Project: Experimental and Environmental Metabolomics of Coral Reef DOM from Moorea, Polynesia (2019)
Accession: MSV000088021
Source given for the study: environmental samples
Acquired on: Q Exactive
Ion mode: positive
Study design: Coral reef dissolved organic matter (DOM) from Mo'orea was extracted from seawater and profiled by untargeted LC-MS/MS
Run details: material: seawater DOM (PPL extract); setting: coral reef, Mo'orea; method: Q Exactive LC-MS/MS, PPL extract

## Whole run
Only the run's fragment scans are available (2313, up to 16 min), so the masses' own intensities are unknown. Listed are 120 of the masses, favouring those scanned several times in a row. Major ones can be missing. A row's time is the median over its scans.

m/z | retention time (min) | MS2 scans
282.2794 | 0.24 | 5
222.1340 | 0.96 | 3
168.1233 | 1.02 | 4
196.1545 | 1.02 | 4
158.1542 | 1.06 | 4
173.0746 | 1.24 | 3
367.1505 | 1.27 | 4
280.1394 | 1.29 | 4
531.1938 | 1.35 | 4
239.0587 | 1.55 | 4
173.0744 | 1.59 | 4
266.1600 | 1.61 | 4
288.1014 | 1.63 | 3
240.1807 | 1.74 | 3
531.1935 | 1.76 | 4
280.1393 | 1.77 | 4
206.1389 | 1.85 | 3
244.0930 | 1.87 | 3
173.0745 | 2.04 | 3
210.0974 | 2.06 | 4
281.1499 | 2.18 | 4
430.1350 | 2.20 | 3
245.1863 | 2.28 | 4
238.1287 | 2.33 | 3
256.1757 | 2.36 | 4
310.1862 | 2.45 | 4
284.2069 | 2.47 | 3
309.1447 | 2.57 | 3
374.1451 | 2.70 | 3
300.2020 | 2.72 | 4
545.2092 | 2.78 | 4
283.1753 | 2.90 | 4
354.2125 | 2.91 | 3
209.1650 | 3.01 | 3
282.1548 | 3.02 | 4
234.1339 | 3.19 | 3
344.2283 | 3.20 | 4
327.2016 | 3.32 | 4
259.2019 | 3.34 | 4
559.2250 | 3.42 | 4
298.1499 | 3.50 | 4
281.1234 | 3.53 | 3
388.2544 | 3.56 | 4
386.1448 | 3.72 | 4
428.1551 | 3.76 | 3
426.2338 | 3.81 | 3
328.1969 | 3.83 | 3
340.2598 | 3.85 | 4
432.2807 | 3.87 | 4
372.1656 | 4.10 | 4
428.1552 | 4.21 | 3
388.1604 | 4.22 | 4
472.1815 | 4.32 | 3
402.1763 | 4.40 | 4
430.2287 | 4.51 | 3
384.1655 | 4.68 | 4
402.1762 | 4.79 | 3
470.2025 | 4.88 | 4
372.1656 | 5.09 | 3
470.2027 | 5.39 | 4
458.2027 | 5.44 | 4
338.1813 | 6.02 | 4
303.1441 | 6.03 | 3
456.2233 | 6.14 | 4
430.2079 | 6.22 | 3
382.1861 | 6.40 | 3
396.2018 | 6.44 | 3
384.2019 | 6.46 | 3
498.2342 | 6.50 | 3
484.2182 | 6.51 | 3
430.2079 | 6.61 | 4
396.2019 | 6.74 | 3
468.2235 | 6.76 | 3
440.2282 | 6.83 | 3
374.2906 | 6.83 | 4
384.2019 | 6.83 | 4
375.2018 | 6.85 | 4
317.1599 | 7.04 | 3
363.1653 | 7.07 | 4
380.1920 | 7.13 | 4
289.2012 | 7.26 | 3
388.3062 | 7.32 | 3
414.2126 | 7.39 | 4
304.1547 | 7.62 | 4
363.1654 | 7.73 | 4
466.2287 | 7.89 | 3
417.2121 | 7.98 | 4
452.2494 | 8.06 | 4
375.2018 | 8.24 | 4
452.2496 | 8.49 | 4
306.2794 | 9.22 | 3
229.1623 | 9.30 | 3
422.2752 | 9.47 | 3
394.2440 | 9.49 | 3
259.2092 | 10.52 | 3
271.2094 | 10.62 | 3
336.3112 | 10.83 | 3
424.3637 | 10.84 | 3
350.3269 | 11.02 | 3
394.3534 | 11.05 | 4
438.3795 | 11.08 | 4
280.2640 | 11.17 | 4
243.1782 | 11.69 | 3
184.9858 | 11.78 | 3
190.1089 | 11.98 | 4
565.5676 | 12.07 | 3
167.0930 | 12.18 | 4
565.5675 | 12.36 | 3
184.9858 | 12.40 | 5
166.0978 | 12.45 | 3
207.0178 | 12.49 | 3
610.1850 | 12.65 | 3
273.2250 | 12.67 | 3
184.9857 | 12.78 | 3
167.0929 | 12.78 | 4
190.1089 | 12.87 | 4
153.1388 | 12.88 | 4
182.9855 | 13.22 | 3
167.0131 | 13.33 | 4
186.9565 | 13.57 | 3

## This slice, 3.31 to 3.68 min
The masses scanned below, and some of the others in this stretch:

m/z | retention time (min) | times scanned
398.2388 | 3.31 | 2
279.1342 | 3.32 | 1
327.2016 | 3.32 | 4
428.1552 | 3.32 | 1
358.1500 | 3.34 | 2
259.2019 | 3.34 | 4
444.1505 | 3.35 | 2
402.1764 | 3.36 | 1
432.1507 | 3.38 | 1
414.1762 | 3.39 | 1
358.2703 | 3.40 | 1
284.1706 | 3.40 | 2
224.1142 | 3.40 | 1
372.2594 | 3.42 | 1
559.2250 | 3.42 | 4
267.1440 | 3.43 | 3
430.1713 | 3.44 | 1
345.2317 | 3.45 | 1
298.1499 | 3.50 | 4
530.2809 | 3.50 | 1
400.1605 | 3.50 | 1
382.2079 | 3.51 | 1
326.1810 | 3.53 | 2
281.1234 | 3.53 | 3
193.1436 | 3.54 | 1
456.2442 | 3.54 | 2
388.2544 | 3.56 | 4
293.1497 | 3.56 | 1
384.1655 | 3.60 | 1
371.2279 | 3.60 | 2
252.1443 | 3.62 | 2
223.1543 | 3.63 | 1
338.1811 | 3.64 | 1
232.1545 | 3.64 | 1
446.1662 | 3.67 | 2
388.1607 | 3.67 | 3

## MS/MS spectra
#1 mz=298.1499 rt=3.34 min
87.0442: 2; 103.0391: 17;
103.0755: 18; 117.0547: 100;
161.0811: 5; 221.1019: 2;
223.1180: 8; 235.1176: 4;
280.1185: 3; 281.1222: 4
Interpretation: Tentatively COC(=O)COCCOCCOCCOCC(=O)O (C11H20O8, [M+NH4]+). (p = 0.57).
Structure candidates for C11H20O8 [M+NH4]+, most likely first:
- COC(=O)COCCOCCOCCOCC(=O)O: 0.57
- something else: 0.43

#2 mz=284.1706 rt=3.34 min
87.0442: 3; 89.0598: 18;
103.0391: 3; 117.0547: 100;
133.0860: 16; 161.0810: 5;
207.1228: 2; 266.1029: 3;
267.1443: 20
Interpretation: Precursor loses NH3 to 267.1443. Fragments: 267.1443 C11H23O7+, 117.0547 C5H9O3+, 89.0598 C4H9O2+. Tentatively COC(=O)COCCOCCOCCOCCO (C11H22O7, [M+NH4]+). (p = 0.69).
Structure candidates for C11H22O7 [M+NH4]+, most likely first:
- COC(=O)COCCOCCOCCOCCO: 0.69
- something else: 0.31

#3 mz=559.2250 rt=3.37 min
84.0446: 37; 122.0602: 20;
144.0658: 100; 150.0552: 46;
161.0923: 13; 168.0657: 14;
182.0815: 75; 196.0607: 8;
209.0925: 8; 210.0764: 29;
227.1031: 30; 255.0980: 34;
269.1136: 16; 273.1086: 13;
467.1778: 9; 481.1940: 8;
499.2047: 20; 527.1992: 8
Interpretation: Ion C23H35N4O12+, likely [M+H]+ of C23H34N4O12; structure open. (p = 0.90)

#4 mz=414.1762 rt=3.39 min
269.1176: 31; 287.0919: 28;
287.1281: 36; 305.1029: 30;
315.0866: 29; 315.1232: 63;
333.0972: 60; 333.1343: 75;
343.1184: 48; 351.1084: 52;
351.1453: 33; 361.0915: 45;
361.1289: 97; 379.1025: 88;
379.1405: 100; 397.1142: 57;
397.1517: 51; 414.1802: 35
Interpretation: Fragments: 361.1289 C19H21O7+, 333.1343 C18H21O6+. Ion C19H28NO9+, likely [M+NH4]+ of C19H24O9; structure open. (p = 0.99)

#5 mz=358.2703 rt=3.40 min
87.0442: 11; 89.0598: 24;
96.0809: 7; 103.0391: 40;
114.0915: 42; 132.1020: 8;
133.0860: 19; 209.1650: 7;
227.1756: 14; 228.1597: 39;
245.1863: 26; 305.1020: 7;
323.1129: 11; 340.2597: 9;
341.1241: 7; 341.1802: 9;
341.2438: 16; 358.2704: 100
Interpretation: Precursor loses NH3 to 341.2438, H2O to 340.2597. Fragment formulas: 245.1863 C12H25N2O3+, 228.1597 C12H22NO3+, 114.0915 C6H12NO+, 103.0391 C4H7O3+. Tentatively 6-[6-(6-aminohexanoylamino)hexanoylamino]hexanoic acid, NCCCCCC(=O)NCCCCCC(=O)NCCCCCC(=O)O (C18H35N3O4, [M+H]+). (p = 0.68).
Structure candidates for C18H35N3O4 [M+H]+, most likely first:
- 6-[6-(6-aminohexanoylamino)hexanoylamino]hexanoic acid, NCCCCCC(=O)NCCCCCC(=O)NCCCCCC(=O)O: 0.68
- something else: 0.32

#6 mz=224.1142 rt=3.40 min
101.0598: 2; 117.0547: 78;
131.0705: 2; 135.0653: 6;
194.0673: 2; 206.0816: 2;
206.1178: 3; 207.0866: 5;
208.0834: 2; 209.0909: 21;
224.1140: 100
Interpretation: Ion C9H14N5O2+, likely [M+H]+ of C9H13N5O2; structure open.

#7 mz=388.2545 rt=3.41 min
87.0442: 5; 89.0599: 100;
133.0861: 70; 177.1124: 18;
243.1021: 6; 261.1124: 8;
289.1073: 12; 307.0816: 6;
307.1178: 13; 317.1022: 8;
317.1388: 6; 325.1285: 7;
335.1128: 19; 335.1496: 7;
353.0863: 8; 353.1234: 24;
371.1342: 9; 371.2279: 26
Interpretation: Precursor loses NH3 to 371.2279. Tentatively Octaethylene glycol, OCCOCCOCCOCCOCCOCCOCCOCCO (C16H34O9, [M+NH4]+). (p = 0.60).
Structure candidates for C16H34O9 [M+NH4]+, most likely first:
- Octaethylene glycol, OCCOCCOCCOCCOCCOCCOCCOCCO: 0.60
- something else: 0.40

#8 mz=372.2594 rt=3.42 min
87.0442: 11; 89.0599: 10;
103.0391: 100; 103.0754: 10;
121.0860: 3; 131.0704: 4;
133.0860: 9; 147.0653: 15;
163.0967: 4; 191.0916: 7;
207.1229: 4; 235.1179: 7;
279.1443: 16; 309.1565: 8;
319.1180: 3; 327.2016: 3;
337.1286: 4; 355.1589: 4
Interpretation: Ion C16H38NO8+, likely [M+NH4]+ of C16H34O8; structure open. (p = 0.79).
Structure candidates for C16H34O8 [M+NH4]+, most likely first:
- CCOCCOCCOCCOCCOCCOCCOCCO: 0.13
- something else: 0.87

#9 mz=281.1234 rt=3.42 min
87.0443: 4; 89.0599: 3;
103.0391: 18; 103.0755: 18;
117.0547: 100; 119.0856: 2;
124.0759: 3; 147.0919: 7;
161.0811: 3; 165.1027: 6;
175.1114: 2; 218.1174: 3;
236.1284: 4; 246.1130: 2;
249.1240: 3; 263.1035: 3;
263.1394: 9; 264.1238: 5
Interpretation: Elutes with scan 1, and the two masses fit one molecule, C11H20O8, as [M+NH4]+ there and [M+H]+ here. [M+H]+ of C11H20O8; a weak lead is COC(=O)COCCOCCOCCOCC(=O)O or something close to it. (p = 0.51).
Structure candidates for C11H20O8 [M+H]+, most likely first:
- COC(=O)COCCOCCOCCOCC(=O)O: 0.27
- something else: 0.73

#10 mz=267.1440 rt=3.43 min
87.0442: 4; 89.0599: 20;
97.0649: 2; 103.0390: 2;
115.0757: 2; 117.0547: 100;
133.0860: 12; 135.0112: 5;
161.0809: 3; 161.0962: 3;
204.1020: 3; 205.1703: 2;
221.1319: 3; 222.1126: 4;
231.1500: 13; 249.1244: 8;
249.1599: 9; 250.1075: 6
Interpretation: Elutes with scan 2, and the two masses fit one molecule, C11H22O7, as [M+NH4]+ there and [M+H]+ here. That would make the ion C11H23O7+.

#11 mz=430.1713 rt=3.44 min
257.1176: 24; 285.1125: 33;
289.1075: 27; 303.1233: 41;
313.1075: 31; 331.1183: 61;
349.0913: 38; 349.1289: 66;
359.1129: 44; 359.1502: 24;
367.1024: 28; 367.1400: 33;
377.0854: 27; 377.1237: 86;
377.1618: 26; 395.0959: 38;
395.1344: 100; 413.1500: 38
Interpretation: Ion C19H28NO10+, likely [M+NH4]+ of C19H24O10; structure open. (p = 0.99)

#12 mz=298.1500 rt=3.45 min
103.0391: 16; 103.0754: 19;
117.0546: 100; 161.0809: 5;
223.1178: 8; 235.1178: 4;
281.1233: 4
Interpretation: Peaks explained: 117.0546 C5H9O3+, 103.0754 C5H11O2+. Tentatively COC(=O)COCCOCCOCCOCC(=O)O (C11H20O8, [M+NH4]+). (p = 0.57).
Structure candidates for C11H20O8 [M+NH4]+, most likely first:
- COC(=O)COCCOCCOCCOCC(=O)O: 0.57
- something else: 0.43

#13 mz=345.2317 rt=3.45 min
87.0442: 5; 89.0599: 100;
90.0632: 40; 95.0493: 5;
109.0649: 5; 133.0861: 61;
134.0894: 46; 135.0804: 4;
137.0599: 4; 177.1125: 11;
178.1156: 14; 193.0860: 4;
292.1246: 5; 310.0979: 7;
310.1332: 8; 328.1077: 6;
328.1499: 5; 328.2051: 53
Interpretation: Precursor loses NH3 to 328.2051. Likely heptaethylene glycol, OCCOCCOCCOCCOCCOCCOCCO (C14H30O8, [M+NH4]+). (p = 0.88) Class: Organooxygen compounds. What was isolated is the M+1 isotope of that ion.

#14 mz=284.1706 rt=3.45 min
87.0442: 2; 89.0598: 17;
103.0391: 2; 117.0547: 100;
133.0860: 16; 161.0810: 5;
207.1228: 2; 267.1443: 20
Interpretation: Precursor loses NH3 to 267.1443. Peaks explained: 267.1443 C11H23O7+, 133.0860 C6H13O3+, 117.0547 C5H9O3+, 89.0598 C4H9O2+. Tentatively COC(=O)COCCOCCOCCOCCO (C11H22O7, [M+NH4]+). (p = 0.69).
Structure candidates for C11H22O7 [M+NH4]+, most likely first:
- COC(=O)COCCOCCOCCOCCO: 0.69
- something else: 0.31

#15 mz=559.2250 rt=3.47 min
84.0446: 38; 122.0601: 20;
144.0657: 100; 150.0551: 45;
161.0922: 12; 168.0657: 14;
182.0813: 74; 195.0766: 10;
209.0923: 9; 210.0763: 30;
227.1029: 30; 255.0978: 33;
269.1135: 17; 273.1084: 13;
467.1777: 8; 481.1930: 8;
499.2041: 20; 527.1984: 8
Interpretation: Peaks explained: 182.0813 C9H12NO3+, 150.0551 C8H8NO2+, 144.0657 C6H10NO3+, 84.0446 C4H6NO+. Ion C23H35N4O12+, likely [M+H]+ of C23H34N4O12; structure open. (p = 0.90)

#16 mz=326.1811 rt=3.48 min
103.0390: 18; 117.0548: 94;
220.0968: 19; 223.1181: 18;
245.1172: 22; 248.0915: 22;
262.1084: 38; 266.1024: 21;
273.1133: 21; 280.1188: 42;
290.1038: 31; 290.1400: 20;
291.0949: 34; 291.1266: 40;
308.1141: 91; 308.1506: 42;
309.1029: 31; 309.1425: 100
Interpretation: Composition C13H28NO8+; not identified further. A better scan would help confirm this.

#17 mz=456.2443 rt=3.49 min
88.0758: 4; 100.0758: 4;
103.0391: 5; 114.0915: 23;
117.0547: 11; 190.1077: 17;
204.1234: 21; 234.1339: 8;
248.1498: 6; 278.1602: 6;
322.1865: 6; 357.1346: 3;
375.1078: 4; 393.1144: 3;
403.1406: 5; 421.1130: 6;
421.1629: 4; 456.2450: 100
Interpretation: By mass alone: 117.0547 C5H9O3+, 114.0915 C6H12NO+, 103.0391 C4H7O3+, 100.0758 C5H10NO+, 88.0758 C4H10NO+. Ranked ion formulas (unconfirmed): C19H38NO11+ 0.88.

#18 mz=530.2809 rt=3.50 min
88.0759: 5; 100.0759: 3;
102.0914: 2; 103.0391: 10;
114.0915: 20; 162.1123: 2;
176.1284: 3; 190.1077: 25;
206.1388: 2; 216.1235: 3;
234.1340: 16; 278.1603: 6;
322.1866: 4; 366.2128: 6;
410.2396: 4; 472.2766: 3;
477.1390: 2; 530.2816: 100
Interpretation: Ion C22H44NO13+, likely [M+H]+ of C22H43NO13; structure open. (p = 0.83)

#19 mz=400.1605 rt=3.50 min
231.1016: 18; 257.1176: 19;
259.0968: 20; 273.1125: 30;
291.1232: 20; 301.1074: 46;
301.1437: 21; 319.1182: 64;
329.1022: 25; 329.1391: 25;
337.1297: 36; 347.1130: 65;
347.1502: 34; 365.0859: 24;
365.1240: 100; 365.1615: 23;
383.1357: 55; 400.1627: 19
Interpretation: Composition C18H26NO9+; not identified further. (p = 1.00)

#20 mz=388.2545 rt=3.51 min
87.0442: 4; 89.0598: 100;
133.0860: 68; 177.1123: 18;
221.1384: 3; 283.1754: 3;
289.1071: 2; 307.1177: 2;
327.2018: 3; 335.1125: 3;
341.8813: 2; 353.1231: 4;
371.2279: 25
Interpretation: Precursor loses NH3 to 371.2279. Likely Octaethylene glycol, OCCOCCOCCOCCOCCOCCOCCOCCO (C16H34O9, [M+NH4]+). (p = 0.90).
Structure candidates for C16H34O9 [M+NH4]+, most likely first:
- Octaethylene glycol, OCCOCCOCCOCCOCCOCCOCCOCCO: 0.90
- something else: 0.10

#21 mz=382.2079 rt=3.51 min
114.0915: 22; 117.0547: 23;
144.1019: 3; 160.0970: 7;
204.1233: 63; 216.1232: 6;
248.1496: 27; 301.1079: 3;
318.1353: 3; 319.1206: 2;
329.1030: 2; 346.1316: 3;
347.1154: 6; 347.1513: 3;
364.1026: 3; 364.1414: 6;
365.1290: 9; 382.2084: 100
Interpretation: Tentative composition C16H32NO9+. This ion alone may not settle the call. (p = 0.78)

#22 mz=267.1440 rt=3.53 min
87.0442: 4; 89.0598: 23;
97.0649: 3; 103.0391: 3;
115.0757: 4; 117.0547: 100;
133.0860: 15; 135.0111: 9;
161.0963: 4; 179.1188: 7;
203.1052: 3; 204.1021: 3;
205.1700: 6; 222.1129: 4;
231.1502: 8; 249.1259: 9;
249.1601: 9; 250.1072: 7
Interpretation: Comes out with scan 2, and the two masses fit one molecule, C11H22O7, as [M+NH4]+ there and [M+H]+ here. That would make the ion C11H23O7+.

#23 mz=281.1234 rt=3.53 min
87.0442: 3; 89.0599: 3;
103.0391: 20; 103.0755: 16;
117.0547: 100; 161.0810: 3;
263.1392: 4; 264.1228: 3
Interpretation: Comes out with scan 1, and together they fit one molecule, C11H20O8, as [M+NH4]+ there and [M+H]+ here. Assigned ions: 117.0547 C5H9O3+, 103.0391 C4H7O3+. Tentatively COC(=O)COCCOCCOCCOCC(=O)O (C11H20O8, [M+H]+). (p = 0.51). Class: Carboxylic acids and derivatives.
Structure candidates for C11H20O8 [M+H]+, most likely first:
- COC(=O)COCCOCCOCCOCC(=O)O: 0.51
- something else: 0.49

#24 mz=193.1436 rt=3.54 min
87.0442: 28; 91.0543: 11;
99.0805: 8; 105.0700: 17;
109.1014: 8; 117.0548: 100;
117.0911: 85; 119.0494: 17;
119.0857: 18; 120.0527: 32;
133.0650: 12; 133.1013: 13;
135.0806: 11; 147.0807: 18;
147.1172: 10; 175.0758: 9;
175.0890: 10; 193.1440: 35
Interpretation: Fragment formulas: 117.0911 C6H13O2+, 105.0700 C8H9+, 87.0442 C4H7O2+. Ion C9H21O4+, likely [M+H]+ of C9H20O4; structure open.

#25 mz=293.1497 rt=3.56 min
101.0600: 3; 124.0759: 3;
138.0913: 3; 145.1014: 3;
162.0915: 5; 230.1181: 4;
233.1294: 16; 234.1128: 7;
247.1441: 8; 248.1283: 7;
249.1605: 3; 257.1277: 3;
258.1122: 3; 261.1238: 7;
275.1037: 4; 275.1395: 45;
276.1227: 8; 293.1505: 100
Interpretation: Peaks explained: 276.1227 C15H18NO4+, 275.1395 C15H19N2O3+, 261.1238 C14H17N2O3+, 248.1283 C14H18NO3+, 247.1441 C14H19N2O2+, 233.1294 C13H17N2O2+. Composition C15H21N2O4+; not identified further. (p = 1.00)

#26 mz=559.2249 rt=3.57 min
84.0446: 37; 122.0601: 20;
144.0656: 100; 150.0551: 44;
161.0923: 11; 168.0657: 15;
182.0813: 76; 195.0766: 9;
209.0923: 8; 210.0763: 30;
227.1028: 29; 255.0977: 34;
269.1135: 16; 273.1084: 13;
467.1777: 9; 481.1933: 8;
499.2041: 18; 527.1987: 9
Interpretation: Peaks explained: 255.0977 C11H15N2O5+, 210.0763 C10H12NO4+, 182.0813 C9H12NO3+, 150.0551 C8H8NO2+, 144.0656 C6H10NO3+, 84.0446 C4H6NO+. Ion C23H35N4O12+, likely [M+H]+ of C23H34N4O12; structure open. (p = 0.90)

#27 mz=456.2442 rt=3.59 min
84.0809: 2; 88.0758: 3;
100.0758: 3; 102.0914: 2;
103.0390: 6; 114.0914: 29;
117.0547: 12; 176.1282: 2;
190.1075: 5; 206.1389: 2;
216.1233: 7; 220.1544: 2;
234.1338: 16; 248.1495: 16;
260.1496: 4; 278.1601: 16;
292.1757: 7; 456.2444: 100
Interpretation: Assigned product ions: 278.1601 C12H24NO6+, 248.1495 C11H22NO5+, 234.1338 C10H20NO5+. Precursor ion composition C19H38NO11+; no structure assigned.

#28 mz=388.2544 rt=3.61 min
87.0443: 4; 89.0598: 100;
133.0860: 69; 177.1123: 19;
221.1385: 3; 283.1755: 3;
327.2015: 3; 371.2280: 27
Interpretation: C16H34O9, seen as [M+NH4]+; assigned to Octaethylene glycol, OCCOCCOCCOCCOCCOCCOCCOCCO. (p = 0.91).
Structure candidates for C16H34O9 [M+NH4]+, most likely first:
- Octaethylene glycol, OCCOCCOCCOCCOCCOCCOCCOCCO: 0.91
- something else: 0.09

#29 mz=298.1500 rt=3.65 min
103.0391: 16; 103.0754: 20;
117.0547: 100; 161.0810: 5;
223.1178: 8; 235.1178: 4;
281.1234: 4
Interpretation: Tentatively COC(=O)COCCOCCOCCOCC(=O)O (C11H20O8, [M+NH4]+). (p = 0.57).
Structure candidates for C11H20O8 [M+NH4]+, most likely first:
- COC(=O)COCCOCCOCCOCC(=O)O: 0.57
- something else: 0.43

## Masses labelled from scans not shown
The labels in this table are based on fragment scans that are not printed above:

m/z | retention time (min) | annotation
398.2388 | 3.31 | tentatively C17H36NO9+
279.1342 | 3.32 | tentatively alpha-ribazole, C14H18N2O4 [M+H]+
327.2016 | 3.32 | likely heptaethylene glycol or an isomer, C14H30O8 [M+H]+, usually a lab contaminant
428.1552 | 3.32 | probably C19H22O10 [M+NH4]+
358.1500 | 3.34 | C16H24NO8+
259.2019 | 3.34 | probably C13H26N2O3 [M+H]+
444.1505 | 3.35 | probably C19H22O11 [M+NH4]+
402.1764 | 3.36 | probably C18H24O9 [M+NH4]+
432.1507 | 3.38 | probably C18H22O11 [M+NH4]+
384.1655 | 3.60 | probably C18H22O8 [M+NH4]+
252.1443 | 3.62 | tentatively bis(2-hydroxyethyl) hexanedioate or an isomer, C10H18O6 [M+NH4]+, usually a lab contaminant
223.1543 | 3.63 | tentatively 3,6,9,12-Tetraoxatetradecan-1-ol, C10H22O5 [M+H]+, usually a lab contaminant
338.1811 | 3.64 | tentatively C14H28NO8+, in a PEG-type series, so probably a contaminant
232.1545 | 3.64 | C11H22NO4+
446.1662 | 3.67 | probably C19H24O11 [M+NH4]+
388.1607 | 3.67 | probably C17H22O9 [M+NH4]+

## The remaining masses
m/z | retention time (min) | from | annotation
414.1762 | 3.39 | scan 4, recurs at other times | probably C19H24O9 [M+NH4]+ (perhaps background, or a peak's tail)
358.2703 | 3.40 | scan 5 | tentatively 6-[6-(6-aminohexanoylamino)hexanoylamino]hexanoic acid, C18H35N3O4 [M+H]+, usually a lab contaminant
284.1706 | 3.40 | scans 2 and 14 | tentatively COC(=O)COCCOCCOCCOCCO, C11H22O7 [M+NH4]+, usually a lab contaminant
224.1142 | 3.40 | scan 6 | probably C9H13N5O2 [M+H]+
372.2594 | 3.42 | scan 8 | probably C16H34O8 [M+NH4]+
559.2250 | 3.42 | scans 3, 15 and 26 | probably C23H34N4O12 [M+H]+
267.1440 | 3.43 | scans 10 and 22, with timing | probably [M+H]+ of the molecule that gives 284.1706 (tentatively COC(=O)COCCOCCOCCOCCO), usually a lab contaminant
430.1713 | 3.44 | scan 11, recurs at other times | probably C19H24O10 [M+NH4]+ (perhaps background, or a peak's tail)
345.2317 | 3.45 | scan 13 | perhaps an isotope peak of C14H34NO8+
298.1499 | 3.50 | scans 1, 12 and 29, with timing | probably [M+NH4]+ of the molecule that gives 281.1234 (tentatively COC(=O)COCCOCCOCCOCC(=O)O or an isomer), usually a lab contaminant
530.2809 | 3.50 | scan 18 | probably C22H43NO13 [M+H]+
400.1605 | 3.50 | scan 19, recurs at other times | C18H26NO9+ (perhaps background, or a peak's tail)
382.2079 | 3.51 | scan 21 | tentatively C16H32NO9+, in a PEG-type series, so probably a contaminant
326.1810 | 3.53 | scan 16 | probably C13H28NO8+
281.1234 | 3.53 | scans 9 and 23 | tentatively COC(=O)COCCOCCOCCOCC(=O)O or an isomer, C11H20O8 [M+H]+, usually a lab contaminant
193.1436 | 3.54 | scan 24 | probably C9H20O4 [M+H]+
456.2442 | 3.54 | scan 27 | C19H38NO11+, in a PEG-type series, so probably a contaminant
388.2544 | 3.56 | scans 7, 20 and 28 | likely Octaethylene glycol, C16H34O9 [M+NH4]+, usually a lab contaminant
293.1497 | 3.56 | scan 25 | C15H21N2O4+
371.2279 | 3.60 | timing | probably [M+H]+ of the molecule that gives 388.2544 (likely Octaethylene glycol), usually a lab contaminant

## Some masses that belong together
- At 3.40 min, 2 masses probably come from one molecule, tentatively COC(=O)COCCOCCOCCOCCO (C11H22O7), usually a lab contaminant: 284.1706 [M+NH4]+ and 267.1440 [M+H]+.
- At 3.53 min, 2 masses probably come from one molecule, tentatively COC(=O)COCCOCCOCCOCC(=O)O or an isomer (C11H20O8), usually a lab contaminant: 281.1234 [M+H]+ and 298.1499 [M+NH4]+.
- At 3.56 min, 2 masses probably come from one molecule, likely Octaethylene glycol (C16H34O9), usually a lab contaminant: 388.2544 [M+NH4]+ and 371.2279 [M+H]+.